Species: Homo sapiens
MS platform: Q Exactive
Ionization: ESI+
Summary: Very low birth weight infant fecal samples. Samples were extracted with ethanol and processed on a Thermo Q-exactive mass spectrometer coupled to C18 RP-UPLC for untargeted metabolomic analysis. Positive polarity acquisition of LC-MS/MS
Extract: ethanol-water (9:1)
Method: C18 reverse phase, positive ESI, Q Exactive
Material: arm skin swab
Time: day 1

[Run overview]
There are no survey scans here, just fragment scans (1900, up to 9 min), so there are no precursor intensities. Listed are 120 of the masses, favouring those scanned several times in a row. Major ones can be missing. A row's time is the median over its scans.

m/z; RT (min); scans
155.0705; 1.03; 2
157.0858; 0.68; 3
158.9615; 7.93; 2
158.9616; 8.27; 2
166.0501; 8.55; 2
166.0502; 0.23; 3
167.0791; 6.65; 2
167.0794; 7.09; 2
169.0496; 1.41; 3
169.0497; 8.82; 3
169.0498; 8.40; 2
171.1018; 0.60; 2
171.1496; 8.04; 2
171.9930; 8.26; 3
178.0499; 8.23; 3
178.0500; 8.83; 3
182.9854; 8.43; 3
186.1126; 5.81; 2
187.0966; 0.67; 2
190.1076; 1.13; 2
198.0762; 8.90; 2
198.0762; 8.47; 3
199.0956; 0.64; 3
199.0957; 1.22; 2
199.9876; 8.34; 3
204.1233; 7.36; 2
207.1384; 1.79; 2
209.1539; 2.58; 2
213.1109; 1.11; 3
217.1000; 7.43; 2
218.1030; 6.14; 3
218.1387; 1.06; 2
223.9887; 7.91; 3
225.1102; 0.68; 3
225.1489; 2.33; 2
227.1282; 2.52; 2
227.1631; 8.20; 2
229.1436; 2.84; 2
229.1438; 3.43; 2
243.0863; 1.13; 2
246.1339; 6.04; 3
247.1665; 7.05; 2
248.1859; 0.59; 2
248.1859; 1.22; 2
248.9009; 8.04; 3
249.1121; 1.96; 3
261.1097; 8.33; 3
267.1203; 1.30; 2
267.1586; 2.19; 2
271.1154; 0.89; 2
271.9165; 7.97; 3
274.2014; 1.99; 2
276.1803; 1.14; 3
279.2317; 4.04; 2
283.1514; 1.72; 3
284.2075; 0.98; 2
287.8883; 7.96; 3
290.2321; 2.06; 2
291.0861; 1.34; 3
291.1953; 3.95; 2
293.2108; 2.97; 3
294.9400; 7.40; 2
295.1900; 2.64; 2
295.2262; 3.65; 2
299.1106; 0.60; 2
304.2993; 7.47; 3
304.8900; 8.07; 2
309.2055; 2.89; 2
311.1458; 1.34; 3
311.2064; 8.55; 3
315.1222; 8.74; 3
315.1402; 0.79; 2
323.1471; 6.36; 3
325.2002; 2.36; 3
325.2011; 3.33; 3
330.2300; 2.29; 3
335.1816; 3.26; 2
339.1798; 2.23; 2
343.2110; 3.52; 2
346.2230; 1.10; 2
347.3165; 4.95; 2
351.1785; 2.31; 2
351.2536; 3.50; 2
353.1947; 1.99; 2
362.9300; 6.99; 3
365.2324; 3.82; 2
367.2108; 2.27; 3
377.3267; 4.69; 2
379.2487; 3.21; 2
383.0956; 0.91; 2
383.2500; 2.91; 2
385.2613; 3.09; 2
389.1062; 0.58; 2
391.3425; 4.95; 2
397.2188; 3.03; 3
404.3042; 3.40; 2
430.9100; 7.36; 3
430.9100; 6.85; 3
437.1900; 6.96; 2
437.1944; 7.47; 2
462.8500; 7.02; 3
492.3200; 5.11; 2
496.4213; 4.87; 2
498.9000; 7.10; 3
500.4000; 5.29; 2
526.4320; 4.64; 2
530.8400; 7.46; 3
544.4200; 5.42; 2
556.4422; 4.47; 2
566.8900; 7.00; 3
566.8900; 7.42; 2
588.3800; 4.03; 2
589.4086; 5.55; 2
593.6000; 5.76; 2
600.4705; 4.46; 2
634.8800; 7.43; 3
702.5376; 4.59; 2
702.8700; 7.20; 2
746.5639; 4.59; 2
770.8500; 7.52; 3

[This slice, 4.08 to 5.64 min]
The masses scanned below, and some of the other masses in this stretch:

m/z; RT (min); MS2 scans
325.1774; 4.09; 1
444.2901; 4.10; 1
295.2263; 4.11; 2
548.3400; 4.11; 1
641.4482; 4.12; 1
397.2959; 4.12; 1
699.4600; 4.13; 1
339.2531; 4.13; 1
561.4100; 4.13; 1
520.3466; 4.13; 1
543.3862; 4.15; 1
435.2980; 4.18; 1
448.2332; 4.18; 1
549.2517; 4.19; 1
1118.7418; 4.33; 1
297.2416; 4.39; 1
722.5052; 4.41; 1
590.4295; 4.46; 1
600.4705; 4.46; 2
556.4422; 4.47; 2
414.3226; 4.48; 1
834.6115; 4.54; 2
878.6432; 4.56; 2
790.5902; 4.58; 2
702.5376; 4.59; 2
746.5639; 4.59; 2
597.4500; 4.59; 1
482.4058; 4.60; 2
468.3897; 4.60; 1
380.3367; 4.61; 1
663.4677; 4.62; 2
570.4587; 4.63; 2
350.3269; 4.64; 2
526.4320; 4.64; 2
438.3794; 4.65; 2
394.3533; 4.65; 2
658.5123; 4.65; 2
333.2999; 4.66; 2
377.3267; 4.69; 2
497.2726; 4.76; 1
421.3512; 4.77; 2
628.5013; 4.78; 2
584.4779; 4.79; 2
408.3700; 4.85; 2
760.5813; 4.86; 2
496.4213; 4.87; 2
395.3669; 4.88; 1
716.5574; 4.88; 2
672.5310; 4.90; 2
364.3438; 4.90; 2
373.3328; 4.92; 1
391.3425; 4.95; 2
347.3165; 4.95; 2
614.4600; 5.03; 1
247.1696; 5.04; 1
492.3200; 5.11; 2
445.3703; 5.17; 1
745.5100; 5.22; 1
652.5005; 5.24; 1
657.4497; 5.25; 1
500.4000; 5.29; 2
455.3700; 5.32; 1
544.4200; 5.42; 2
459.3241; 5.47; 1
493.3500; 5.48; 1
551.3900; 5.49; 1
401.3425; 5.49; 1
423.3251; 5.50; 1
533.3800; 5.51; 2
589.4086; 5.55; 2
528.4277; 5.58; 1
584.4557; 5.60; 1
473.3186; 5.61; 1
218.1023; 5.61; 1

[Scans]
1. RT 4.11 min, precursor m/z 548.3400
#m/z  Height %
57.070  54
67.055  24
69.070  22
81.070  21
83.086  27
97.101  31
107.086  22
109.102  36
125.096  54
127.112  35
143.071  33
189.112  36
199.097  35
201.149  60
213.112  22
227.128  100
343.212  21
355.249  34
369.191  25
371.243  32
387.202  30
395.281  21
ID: Ion formula probably C27H50NO10+.
Assigned peaks: 57.070 = C4H9+; 67.055 = C5H7+; 69.070 = C5H9+; 81.070 = C6H9+; 83.086 = C6H11+; 97.101 = C7H13+; 107.086 = C8H11+; 109.102 = C8H13+; 127.112 = C8H15O+; 143.071 = C7H11O3+; 189.112 = C9H17O4+; 199.097 = C10H15O4+; 201.149 = C11H21O3+; 213.112 = C11H17O4+; 227.128 = C12H19O4+; 343.212 = C18H31O6+; 355.249 = C20H35O5+; 371.243 = C20H35O6+; 387.202 = C19H31O8+; 395.281 = C23H39O5+

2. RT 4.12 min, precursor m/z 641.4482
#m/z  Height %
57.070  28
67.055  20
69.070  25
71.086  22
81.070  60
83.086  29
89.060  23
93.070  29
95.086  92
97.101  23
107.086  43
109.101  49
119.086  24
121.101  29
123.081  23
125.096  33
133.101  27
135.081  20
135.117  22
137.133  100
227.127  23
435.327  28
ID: Fragments with one fitting formula: 137.133 C10H17+, 135.117 C10H15+, 133.101 C10H13+, 119.086 C9H11+, 109.101 C8H13+, 107.086 C8H11+, 97.101 C7H13+, 95.086 C7H11+, 93.070 C7H9+, 89.060 C4H9O2+, 83.086 C6H11+, 81.070 C6H9+, 71.086 C5H11+, 69.070 C5H9+, 67.055 C5H7+, 57.070 C4H9+. Often a marker: 89.060 (polyethylene glycol unit); isomers are possible. Ranked ion formulas (unconfirmed): C32H65O12+, score 0.40.

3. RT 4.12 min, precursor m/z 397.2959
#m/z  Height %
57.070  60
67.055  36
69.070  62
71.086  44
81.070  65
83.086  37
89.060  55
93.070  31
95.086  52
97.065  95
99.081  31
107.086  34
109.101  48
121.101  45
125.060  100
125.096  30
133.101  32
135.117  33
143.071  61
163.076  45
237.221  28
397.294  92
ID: Ion formula probably C23H41O5+.
Assigned peaks: 57.070 = C4H9+; 67.055 = C5H7+; 69.070 = C5H9+; 71.086 = C5H11+; 81.070 = C6H9+; 83.086 = C6H11+; 93.070 = C7H9+; 95.086 = C7H11+; 97.065 = C6H9O+; 99.081 = C6H11O+; 107.086 = C8H11+; 109.101 = C8H13+; 125.060 = C7H9O2+; 133.101 = C10H13+; 135.117 = C10H15+; 143.071 = C7H11O3+; 163.076 = C10H11O2+; 237.221 = C16H29O+; 397.294 = C23H41O5+ (precursor)

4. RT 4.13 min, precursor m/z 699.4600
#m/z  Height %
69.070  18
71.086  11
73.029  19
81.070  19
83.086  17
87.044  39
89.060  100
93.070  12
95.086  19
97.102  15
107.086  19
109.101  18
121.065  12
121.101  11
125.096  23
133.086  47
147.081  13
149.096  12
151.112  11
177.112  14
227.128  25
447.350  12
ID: Fragments with one fitting formula: 121.065 C8H9O+, 109.101 C8H13+, 107.086 C8H11+, 97.102 C7H13+, 95.086 C7H11+, 93.070 C7H9+, 89.060 C4H9O2+, 87.044 C4H7O2+, 83.086 C6H11+, 81.070 C6H9+, 73.029 C3H5O2+, 71.086 C5H11+, 69.070 C5H9+. Often a marker: 89.060 (polyethylene glycol unit); isomers are possible. Ranked ion formulas (unconfirmed): C38H68O9P+, score 0.24.

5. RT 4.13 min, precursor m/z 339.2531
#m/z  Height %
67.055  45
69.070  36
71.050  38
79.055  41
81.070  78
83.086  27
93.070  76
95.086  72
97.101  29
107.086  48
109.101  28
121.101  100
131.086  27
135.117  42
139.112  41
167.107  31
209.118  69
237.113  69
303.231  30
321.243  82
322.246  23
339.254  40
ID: Ion C20H35O4+, likely [M+H]+ of C20H34O4; structure open.
Assigned peaks: 67.055 = C5H7+; 69.070 = C5H9+; 71.050 = C4H7O+; 79.055 = C6H7+; 81.070 = C6H9+; 83.086 = C6H11+; 93.070 = C7H9+; 95.086 = C7H11+; 97.101 = C7H13+; 107.086 = C8H11+; 109.101 = C8H13+; 131.086 = C10H11+; 135.117 = C10H15+; 139.112 = C9H15O+; 167.107 = C10H15O2+; 209.118 = C12H17O3+; 303.231 = C20H31O2+; 321.243 = C20H33O3+; 339.254 = C20H35O4+ (precursor)

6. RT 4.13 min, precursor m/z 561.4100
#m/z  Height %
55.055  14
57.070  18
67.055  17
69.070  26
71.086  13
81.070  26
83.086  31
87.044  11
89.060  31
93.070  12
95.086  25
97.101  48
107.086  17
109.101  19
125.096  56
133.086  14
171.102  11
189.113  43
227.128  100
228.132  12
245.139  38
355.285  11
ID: Fragments with one fitting formula: 109.101 C8H13+, 107.086 C8H11+, 97.101 C7H13+, 95.086 C7H11+, 93.070 C7H9+, 89.060 C4H9O2+, 87.044 C4H7O2+, 83.086 C6H11+, 81.070 C6H9+, 71.086 C5H11+, 69.070 C5H9+, 67.055 C5H7+, 57.070 C4H9+, 55.055 C4H7+. Often a marker: 89.060 (polyethylene glycol unit); isomers are possible. Ranked ion formulas (unconfirmed): C29H57N2O8+, score 0.18.

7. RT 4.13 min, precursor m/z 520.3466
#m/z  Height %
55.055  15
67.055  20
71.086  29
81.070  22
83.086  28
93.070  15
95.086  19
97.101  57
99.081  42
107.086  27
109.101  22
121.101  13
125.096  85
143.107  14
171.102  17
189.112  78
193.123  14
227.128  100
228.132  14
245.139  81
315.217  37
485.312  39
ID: Ion C26H50NO9+, likely [M+NH4]+ of C26H46O9; structure open.
Assigned peaks: 55.055 = C4H7+; 67.055 = C5H7+; 71.086 = C5H11+; 81.070 = C6H9+; 83.086 = C6H11+; 93.070 = C7H9+; 95.086 = C7H11+; 97.101 = C7H13+; 99.081 = C6H11O+; 107.086 = C8H11+; 109.101 = C8H13+; 143.107 = C8H15O2+; 171.102 = C9H15O3+; 189.112 = C9H17O4+; 193.123 = C12H17O2+; 227.128 = C12H19O4+; 245.139 = C12H21O5+; 315.217 = C17H31O5+; 485.312 = C26H45O8+

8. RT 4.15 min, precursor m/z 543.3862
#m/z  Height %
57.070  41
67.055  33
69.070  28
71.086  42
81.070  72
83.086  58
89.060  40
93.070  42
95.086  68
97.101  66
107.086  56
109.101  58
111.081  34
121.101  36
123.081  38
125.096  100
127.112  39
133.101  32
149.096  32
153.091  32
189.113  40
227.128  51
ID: Ion formula probably C30H55O8+.
Assigned peaks: 57.070 = C4H9+; 67.055 = C5H7+; 69.070 = C5H9+; 71.086 = C5H11+; 81.070 = C6H9+; 83.086 = C6H11+; 93.070 = C7H9+; 95.086 = C7H11+; 97.101 = C7H13+; 107.086 = C8H11+; 109.101 = C8H13+; 111.081 = C7H11O+; 127.112 = C8H15O+; 133.101 = C10H13+; 149.096 = C10H13O+; 153.091 = C9H13O2+; 189.113 = C9H17O4+; 227.128 = C12H19O4+

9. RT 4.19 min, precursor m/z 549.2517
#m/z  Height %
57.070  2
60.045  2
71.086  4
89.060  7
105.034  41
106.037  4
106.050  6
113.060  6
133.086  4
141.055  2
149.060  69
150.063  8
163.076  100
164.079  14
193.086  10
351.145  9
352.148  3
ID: Ion C28H38NO10+, likely [M+NH4]+ of C28H34O10; structure open. What was isolated is the M+1 isotope of that ion.

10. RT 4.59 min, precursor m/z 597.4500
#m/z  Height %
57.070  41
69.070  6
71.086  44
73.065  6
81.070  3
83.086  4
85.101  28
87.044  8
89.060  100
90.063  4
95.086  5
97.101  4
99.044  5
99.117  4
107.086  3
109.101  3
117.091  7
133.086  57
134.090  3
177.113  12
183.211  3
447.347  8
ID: Fragments with one fitting formula: 89.060 C4H9O2+, 87.044 C4H7O2+, 85.101 C6H13+, 73.065 C4H9O+, 71.086 C5H11+, 69.070 C5H9+, 57.070 C4H9+. Often a marker: 89.060 (polyethylene glycol unit); isomers are possible. Ranked ion formulas (unconfirmed): C31H66O8P+, score 0.17.

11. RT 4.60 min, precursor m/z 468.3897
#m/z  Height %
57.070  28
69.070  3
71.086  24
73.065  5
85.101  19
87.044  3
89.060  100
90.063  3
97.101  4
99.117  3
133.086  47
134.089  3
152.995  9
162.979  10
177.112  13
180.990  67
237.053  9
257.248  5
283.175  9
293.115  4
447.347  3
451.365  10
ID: Ion C24H54NO7+, likely [M+NH4]+ of C24H50O7; structure open. Class: Organooxygen compounds.
Assigned peaks: 57.070 = C4H9+; 71.086 = C5H11+; 73.065 = C4H9O+; 85.101 = C6H13+; 97.101 = C7H13+; 257.248 = C16H33O2+; 283.175 = C12H27O7+; 451.365 = C24H51O7+
Candidates for C24H50O7 [M+NH4]+, with the chance of each: 0.44 Hexaethylene glycol monododecyl ether, CCCCCCCCCCCCOCCOCCOCCOCCOCCOCCO; 0.56 none of these

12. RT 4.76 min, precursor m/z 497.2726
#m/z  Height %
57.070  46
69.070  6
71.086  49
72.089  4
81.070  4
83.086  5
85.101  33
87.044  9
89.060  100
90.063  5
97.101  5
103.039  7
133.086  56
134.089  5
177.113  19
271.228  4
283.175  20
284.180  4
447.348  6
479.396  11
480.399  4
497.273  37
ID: Ion C24H42NaO9+, likely [M+Na]+ of C24H42O9; structure open.
Assigned peaks: 57.070 = C4H9+; 69.070 = C5H9+; 71.086 = C5H11+; 83.086 = C6H11+; 85.101 = C6H13+; 87.044 = C4H7O2+; 89.060 = C4H9O2+; 97.101 = C7H13+; 103.039 = C4H7O3+; 133.086 = C6H13O3+; 177.113 = C8H17O4+; 283.175 = C12H27O7+; 497.273 = C24H42NaO9+ (precursor)

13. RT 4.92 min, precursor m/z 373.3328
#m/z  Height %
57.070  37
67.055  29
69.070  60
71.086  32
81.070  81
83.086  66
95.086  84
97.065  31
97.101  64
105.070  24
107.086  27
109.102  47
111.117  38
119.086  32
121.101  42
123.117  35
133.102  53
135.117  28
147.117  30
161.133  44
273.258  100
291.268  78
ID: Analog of MG 24:1; mass difference -68.0626, -C5H8. (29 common, 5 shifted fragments) So [M+H]+ of C22H44O4. The link is tentative.
Assigned peaks: 57.070 = C4H9+; 67.055 = C5H7+; 69.070 = C5H9+; 71.086 = C5H11+; 81.070 = C6H9+; 83.086 = C6H11+; 95.086 = C7H11+; 97.065 = C6H9O+; 97.101 = C7H13+; 105.070 = C8H9+; 107.086 = C8H11+; 109.102 = C8H13+; 111.117 = C8H15+; 119.086 = C9H11+; 123.117 = C9H15+; 133.102 = C10H13+; 135.117 = C10H15+; 147.117 = C11H15+; 161.133 = C12H17+

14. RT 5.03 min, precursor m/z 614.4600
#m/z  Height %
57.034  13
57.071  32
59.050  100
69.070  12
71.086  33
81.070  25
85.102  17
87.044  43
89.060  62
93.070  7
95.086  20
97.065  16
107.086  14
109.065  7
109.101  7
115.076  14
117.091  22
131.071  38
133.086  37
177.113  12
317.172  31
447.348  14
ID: Ion formula probably C34H64NO8+. Another ion of the same compound would help confirm this.
Assigned peaks: 57.034 = C3H5O+; 57.071 = C4H9+; 59.050 = C3H7O+; 69.070 = C5H9+; 71.086 = C5H11+; 81.070 = C6H9+; 85.102 = C6H13+; 87.044 = C4H7O2+; 93.070 = C7H9+; 95.086 = C7H11+; 97.065 = C6H9O+; 107.086 = C8H11+; 109.065 = C7H9O+; 109.101 = C8H13+; 115.076 = C6H11O2+; 117.091 = C6H13O2+; 131.071 = C6H11O3+

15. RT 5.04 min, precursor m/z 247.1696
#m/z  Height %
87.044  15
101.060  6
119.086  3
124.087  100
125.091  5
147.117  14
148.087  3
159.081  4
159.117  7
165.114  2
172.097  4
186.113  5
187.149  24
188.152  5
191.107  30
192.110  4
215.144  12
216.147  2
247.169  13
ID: Ion formula probably C16H23O2+. May be an in-source fragment.

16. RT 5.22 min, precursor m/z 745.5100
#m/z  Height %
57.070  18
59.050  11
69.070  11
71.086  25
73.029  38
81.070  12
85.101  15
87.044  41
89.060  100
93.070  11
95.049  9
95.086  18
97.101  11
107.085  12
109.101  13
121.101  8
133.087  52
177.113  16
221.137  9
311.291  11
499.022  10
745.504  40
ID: Ion C38H74NaO12+, likely [M+Na]+ of C38H74O12; structure open. Another ion of the same compound would help confirm this.
Assigned peaks: 57.070 = C4H9+; 59.050 = C3H7O+; 69.070 = C5H9+; 71.086 = C5H11+; 73.029 = C3H5O2+; 81.070 = C6H9+; 85.101 = C6H13+; 87.044 = C4H7O2+; 89.060 = C4H9O2+; 93.070 = C7H9+; 95.049 = C6H7O+; 95.086 = C7H11+; 97.101 = C7H13+; 107.085 = C8H11+; 109.101 = C8H13+; 133.087 = C6H13O3+; 177.113 = C8H17O4+; 221.137 = C10H21O5+; 745.504 = C38H74NaO12+ (precursor)

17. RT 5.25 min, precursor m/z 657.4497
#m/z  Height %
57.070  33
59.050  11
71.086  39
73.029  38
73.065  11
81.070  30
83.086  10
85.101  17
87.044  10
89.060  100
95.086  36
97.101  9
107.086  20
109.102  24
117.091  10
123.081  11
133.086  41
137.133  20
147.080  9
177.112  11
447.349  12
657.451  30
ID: Fragments with one fitting formula: 137.133 C10H17+, 117.091 C6H13O2+, 109.102 C8H13+, 107.086 C8H11+, 97.101 C7H13+, 95.086 C7H11+, 89.060 C4H9O2+, 87.044 C4H7O2+, 85.101 C6H13+, 83.086 C6H11+, 81.070 C6H9+, 73.065 C4H9O+, 73.029 C3H5O2+, 71.086 C5H11+, 59.050 C3H7O+, 57.070 C4H9+. Often a marker: 89.060 (polyethylene glycol unit); isomers are possible. Ranked ion formulas (unconfirmed): C36H66O8P+, score 0.39.

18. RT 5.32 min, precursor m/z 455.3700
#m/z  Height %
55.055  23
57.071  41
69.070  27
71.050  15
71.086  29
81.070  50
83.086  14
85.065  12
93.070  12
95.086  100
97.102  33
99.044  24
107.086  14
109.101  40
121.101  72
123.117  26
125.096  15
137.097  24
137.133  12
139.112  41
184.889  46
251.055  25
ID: Ion C27H51O5+, likely [M+H]+ of C27H50O5; structure open.
Assigned peaks: 55.055 = C4H7+; 57.071 = C4H9+; 69.070 = C5H9+; 71.050 = C4H7O+; 71.086 = C5H11+; 81.070 = C6H9+; 83.086 = C6H11+; 85.065 = C5H9O+; 93.070 = C7H9+; 95.086 = C7H11+; 97.102 = C7H13+; 99.044 = C5H7O2+; 107.086 = C8H11+; 109.101 = C8H13+; 123.117 = C9H15+; 137.097 = C9H13O+; 137.133 = C10H17+; 139.112 = C9H15O+

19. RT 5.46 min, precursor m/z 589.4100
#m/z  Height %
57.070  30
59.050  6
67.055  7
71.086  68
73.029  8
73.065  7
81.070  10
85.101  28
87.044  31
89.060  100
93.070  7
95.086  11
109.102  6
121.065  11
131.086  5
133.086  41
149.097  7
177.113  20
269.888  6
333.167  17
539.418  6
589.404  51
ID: Ranked ion formulas (unconfirmed): C35H57O7+, score 0.61. The first would be C35H56O7 as [M+H]+. If C35H57O7+: fragment formulas: 149.097 C10H13O+, 131.086 C10H11+, 121.065 C8H9O+, 109.102 C8H13+, 95.086 C7H11+, 93.070 C7H9+, 87.044 C4H7O2+, 85.101 C6H13+, 81.070 C6H9+, 73.065 C4H9O+, 73.029 C3H5O2+, 71.086 C5H11+, 67.055 C5H7+, 59.050 C3H7O+, 57.070 C4H9+.

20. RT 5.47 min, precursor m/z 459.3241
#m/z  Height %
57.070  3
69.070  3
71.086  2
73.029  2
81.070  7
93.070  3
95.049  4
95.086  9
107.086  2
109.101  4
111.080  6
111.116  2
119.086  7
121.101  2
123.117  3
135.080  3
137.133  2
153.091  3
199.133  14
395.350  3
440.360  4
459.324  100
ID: Fragments with one fitting formula: 137.133 C10H17+, 123.117 C9H15+, 119.086 C9H11+, 111.116 C8H15+, 109.101 C8H13+, 107.086 C8H11+, 95.086 C7H11+, 93.070 C7H9+, 81.070 C6H9+, 73.029 C3H5O2+, 71.086 C5H11+, 69.070 C5H9+, 57.070 C4H9+. Ranked ion formulas (unconfirmed): C25H48O5P+, score 0.14.

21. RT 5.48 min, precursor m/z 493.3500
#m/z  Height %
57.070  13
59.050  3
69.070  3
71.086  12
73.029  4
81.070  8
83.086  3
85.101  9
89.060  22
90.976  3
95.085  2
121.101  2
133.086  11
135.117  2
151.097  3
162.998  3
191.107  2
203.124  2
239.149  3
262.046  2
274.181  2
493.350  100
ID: Ion formula probably C27H50NaO6+.
Assigned peaks: 57.070 = C4H9+; 59.050 = C3H7O+; 69.070 = C5H9+; 71.086 = C5H11+; 73.029 = C3H5O2+; 81.070 = C6H9+; 83.086 = C6H11+; 85.101 = C6H13+; 95.085 = C7H11+; 135.117 = C10H15+; 151.097 = C6H15O4+; 191.107 = C12H15O2+; 239.149 = C10H23O6+; 493.350 = C27H50NaO6+ (precursor)

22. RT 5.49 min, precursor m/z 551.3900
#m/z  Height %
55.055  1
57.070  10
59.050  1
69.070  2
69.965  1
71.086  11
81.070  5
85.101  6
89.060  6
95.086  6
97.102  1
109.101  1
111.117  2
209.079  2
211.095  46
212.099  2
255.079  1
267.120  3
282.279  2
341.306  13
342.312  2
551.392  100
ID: Ion formula probably C30H56NaO7+.
Assigned peaks: 57.070 = C4H9+; 69.070 = C5H9+; 71.086 = C5H11+; 81.070 = C6H9+; 85.101 = C6H13+; 95.086 = C7H11+; 111.117 = C8H15+; 209.079 = C9H14NaO4+; 211.095 = C9H16NaO4+; 267.120 = C12H20NaO5+; 341.306 = C21H41O3+; 551.392 = C30H56NaO7+ (precursor)

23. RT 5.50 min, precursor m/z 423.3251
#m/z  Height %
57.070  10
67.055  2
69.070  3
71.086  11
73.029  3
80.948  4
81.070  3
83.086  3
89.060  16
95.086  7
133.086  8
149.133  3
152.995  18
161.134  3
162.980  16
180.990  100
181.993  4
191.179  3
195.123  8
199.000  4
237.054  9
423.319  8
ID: Ion formula probably C29H43O2+. Another ion of the same compound would help confirm this. Some main peaks are unassigned, so the spectrum may be mixed.

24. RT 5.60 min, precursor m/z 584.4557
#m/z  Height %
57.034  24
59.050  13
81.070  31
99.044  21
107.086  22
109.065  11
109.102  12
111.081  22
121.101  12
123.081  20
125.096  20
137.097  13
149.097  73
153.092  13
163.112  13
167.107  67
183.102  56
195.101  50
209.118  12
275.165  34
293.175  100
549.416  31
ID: Ion formula probably C33H62NO7+.
Assigned peaks: 57.034 = C3H5O+; 59.050 = C3H7O+; 81.070 = C6H9+; 99.044 = C5H7O2+; 107.086 = C8H11+; 109.065 = C7H9O+; 109.102 = C8H13+; 111.081 = C7H11O+; 137.097 = C9H13O+; 149.097 = C10H13O+; 153.092 = C9H13O2+; 163.112 = C11H15O+; 167.107 = C10H15O2+; 183.102 = C10H15O3+; 195.101 = C11H15O3+; 209.118 = C12H17O3+; 275.165 = C17H23O3+; 293.175 = C17H25O4+; 549.416 = C33H57O6+

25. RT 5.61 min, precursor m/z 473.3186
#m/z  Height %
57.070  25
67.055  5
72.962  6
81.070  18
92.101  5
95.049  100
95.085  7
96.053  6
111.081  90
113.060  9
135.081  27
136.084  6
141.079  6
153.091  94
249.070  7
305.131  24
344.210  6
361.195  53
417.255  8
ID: Ion formula probably C29H46O3P+. A better scan would help confirm this.

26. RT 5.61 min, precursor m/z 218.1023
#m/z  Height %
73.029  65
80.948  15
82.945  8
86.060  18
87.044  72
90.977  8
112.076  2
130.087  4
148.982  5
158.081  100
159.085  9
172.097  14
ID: Ion C9H16NO5+, likely [M+H]+ of C9H15NO5; structure open.
Assigned peaks: 73.029 = C3H5O2+; 86.060 = C4H8NO+; 87.044 = C4H7O2+; 158.081 = C7H12NO3+; 172.097 = C8H14NO3+
Candidates for C9H15NO5 [M+H]+, with the chance of each: 0.11 2-[2-acetyloxyethyl(formyl)amino]ethyl acetate, CC(=O)OCCN(C=O)CCOC(C)=O; 0.89 none of these

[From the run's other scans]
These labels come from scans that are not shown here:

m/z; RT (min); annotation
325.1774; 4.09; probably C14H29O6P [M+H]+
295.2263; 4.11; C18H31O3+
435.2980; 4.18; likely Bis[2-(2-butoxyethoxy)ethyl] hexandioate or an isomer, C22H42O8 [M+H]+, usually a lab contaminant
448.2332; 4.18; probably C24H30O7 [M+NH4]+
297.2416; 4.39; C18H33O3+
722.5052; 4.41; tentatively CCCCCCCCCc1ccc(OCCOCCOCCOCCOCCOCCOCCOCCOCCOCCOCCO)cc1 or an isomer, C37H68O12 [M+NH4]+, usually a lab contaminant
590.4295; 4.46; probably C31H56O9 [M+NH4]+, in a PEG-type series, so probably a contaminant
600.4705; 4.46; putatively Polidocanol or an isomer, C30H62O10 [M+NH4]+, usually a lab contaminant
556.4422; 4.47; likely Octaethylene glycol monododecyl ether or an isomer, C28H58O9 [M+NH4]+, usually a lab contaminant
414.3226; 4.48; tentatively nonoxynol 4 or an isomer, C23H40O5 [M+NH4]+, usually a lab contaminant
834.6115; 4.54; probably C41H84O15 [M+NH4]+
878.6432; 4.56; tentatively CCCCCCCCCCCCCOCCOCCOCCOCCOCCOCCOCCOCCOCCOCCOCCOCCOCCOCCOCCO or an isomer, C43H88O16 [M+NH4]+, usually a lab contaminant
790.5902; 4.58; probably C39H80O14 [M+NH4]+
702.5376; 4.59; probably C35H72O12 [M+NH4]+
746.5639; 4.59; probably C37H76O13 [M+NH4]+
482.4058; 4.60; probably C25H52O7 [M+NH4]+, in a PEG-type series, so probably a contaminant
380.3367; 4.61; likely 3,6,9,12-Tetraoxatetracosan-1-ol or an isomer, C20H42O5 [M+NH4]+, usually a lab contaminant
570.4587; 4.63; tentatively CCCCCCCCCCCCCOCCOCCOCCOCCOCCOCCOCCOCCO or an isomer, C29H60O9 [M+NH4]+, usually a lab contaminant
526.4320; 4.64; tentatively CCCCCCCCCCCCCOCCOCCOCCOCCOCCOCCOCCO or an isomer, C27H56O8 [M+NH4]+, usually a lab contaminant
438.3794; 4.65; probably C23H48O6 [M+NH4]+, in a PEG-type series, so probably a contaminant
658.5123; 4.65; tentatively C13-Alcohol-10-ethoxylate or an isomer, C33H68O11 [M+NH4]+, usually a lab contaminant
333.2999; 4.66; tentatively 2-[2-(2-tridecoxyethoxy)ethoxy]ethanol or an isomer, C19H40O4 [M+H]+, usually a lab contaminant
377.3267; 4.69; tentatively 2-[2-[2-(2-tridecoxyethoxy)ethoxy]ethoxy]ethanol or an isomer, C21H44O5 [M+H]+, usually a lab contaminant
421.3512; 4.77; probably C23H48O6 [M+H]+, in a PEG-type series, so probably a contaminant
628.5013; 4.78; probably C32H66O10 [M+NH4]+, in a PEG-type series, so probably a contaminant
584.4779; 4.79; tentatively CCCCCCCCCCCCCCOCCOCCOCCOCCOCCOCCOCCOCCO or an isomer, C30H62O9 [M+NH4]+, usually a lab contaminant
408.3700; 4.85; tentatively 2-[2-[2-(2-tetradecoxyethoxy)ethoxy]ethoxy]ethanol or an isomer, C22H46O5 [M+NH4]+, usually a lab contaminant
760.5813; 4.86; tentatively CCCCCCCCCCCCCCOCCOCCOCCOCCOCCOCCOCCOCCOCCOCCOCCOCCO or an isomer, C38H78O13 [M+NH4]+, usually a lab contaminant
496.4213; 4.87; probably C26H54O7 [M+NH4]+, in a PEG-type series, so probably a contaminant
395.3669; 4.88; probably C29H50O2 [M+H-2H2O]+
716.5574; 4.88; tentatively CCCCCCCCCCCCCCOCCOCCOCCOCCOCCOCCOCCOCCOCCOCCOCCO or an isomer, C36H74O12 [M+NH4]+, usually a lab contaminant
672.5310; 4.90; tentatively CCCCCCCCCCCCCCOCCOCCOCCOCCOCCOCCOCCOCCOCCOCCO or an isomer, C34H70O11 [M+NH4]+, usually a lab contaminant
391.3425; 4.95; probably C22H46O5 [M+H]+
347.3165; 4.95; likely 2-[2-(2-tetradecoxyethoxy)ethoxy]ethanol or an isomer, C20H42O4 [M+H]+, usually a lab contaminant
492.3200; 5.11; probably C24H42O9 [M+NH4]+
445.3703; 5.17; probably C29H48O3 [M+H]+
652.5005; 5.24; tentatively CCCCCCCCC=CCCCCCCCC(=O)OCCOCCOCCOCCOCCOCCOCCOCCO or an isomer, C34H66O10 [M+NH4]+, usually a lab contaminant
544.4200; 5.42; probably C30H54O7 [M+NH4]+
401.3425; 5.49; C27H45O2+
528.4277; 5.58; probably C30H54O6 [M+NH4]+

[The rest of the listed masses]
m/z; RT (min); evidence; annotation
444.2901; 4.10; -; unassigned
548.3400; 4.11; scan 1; tentatively C27H50NO10+
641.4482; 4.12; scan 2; unassigned
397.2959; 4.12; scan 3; tentatively C23H41O5+
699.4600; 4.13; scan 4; unassigned
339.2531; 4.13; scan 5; probably C20H34O4 [M+H]+
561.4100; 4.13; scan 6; unassigned
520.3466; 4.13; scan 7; probably C26H46O9 [M+NH4]+
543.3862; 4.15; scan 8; tentatively C30H55O8+
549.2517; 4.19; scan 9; perhaps an isotope peak of C28H38NO10+
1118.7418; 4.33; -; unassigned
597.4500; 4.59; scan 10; unassigned
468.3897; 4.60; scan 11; probably C24H50O7 [M+NH4]+, in a PEG-type series, so probably a contaminant
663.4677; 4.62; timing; probably [M+Na]+ of the molecule that gives 658.5123 (tentatively C13-Alcohol-10-ethoxylate or an isomer), usually a lab contaminant
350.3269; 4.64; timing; probably [M+NH4]+ of the molecule that gives 333.2999 (tentatively 2-[2-(2-tridecoxyethoxy)ethoxy]ethanol or an isomer), usually a lab contaminant
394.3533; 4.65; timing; probably [M+NH4]+ of the molecule that gives 377.3267 (C21H44O5), usually a lab contaminant
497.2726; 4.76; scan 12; probably C24H42O9 [M+Na]+
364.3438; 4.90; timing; probably [M+NH4]+ of the molecule that gives 347.3165 (likely 2-[2-(2-tetradecoxyethoxy)ethoxy]ethanol or an isomer), usually a lab contaminant
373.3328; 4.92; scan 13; probably C22H44O4 [M+H]+
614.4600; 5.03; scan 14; tentatively C34H64NO8+
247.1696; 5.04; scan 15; tentatively C16H23O2+
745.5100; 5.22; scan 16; probably C38H74O12 [M+Na]+
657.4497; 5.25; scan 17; unassigned
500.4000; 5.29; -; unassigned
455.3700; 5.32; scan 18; probably C27H50O5 [M+H]+
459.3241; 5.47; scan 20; unassigned
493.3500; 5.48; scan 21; tentatively C27H50NaO6+
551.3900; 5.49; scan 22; tentatively C30H56NaO7+
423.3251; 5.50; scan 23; tentatively C29H43O2+ (the spectrum may be mixed)
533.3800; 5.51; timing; probably [M+Na]+ of the molecule that gives 528.4277 (C30H54O6)
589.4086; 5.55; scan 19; unassigned
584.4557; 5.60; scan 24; tentatively C33H62NO7+
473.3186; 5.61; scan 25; tentatively C29H46O3P+
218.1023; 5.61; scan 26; probably C9H15NO5 [M+H]+

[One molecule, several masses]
- At 4.65 min, 2 masses probably come from one molecule, tentatively C13-Alcohol-10-ethoxylate or an isomer (C33H68O11), usually a lab contaminant: 658.5123 [M+NH4]+ and 663.4677 [M+Na]+.
- At 4.66 min, 2 masses probably come from one molecule, tentatively 2-[2-(2-tridecoxyethoxy)ethoxy]ethanol or an isomer (C19H40O4), usually a lab contaminant: 333.2999 [M+H]+ and 350.3269 [M+NH4]+.
- At 4.69 min, 2 masses probably come from one molecule, tentatively 2-[2-[2-(2-tridecoxyethoxy)ethoxy]ethoxy]ethanol or an isomer (C21H44O5), usually a lab contaminant: 377.3267 [M+H]+ and 394.3533 [M+NH4]+.
- At 4.95 min, 2 masses probably come from one molecule, likely 2-[2-(2-tetradecoxyethoxy)ethoxy]ethanol or an isomer (C20H42O4), usually a lab contaminant: 347.3165 [M+H]+ and 364.3438 [M+NH4]+.
- At 5.58 min, 2 masses probably come from one molecule, C30H54O6: 528.4277 [M+NH4]+ and 533.3800 [M+Na]+.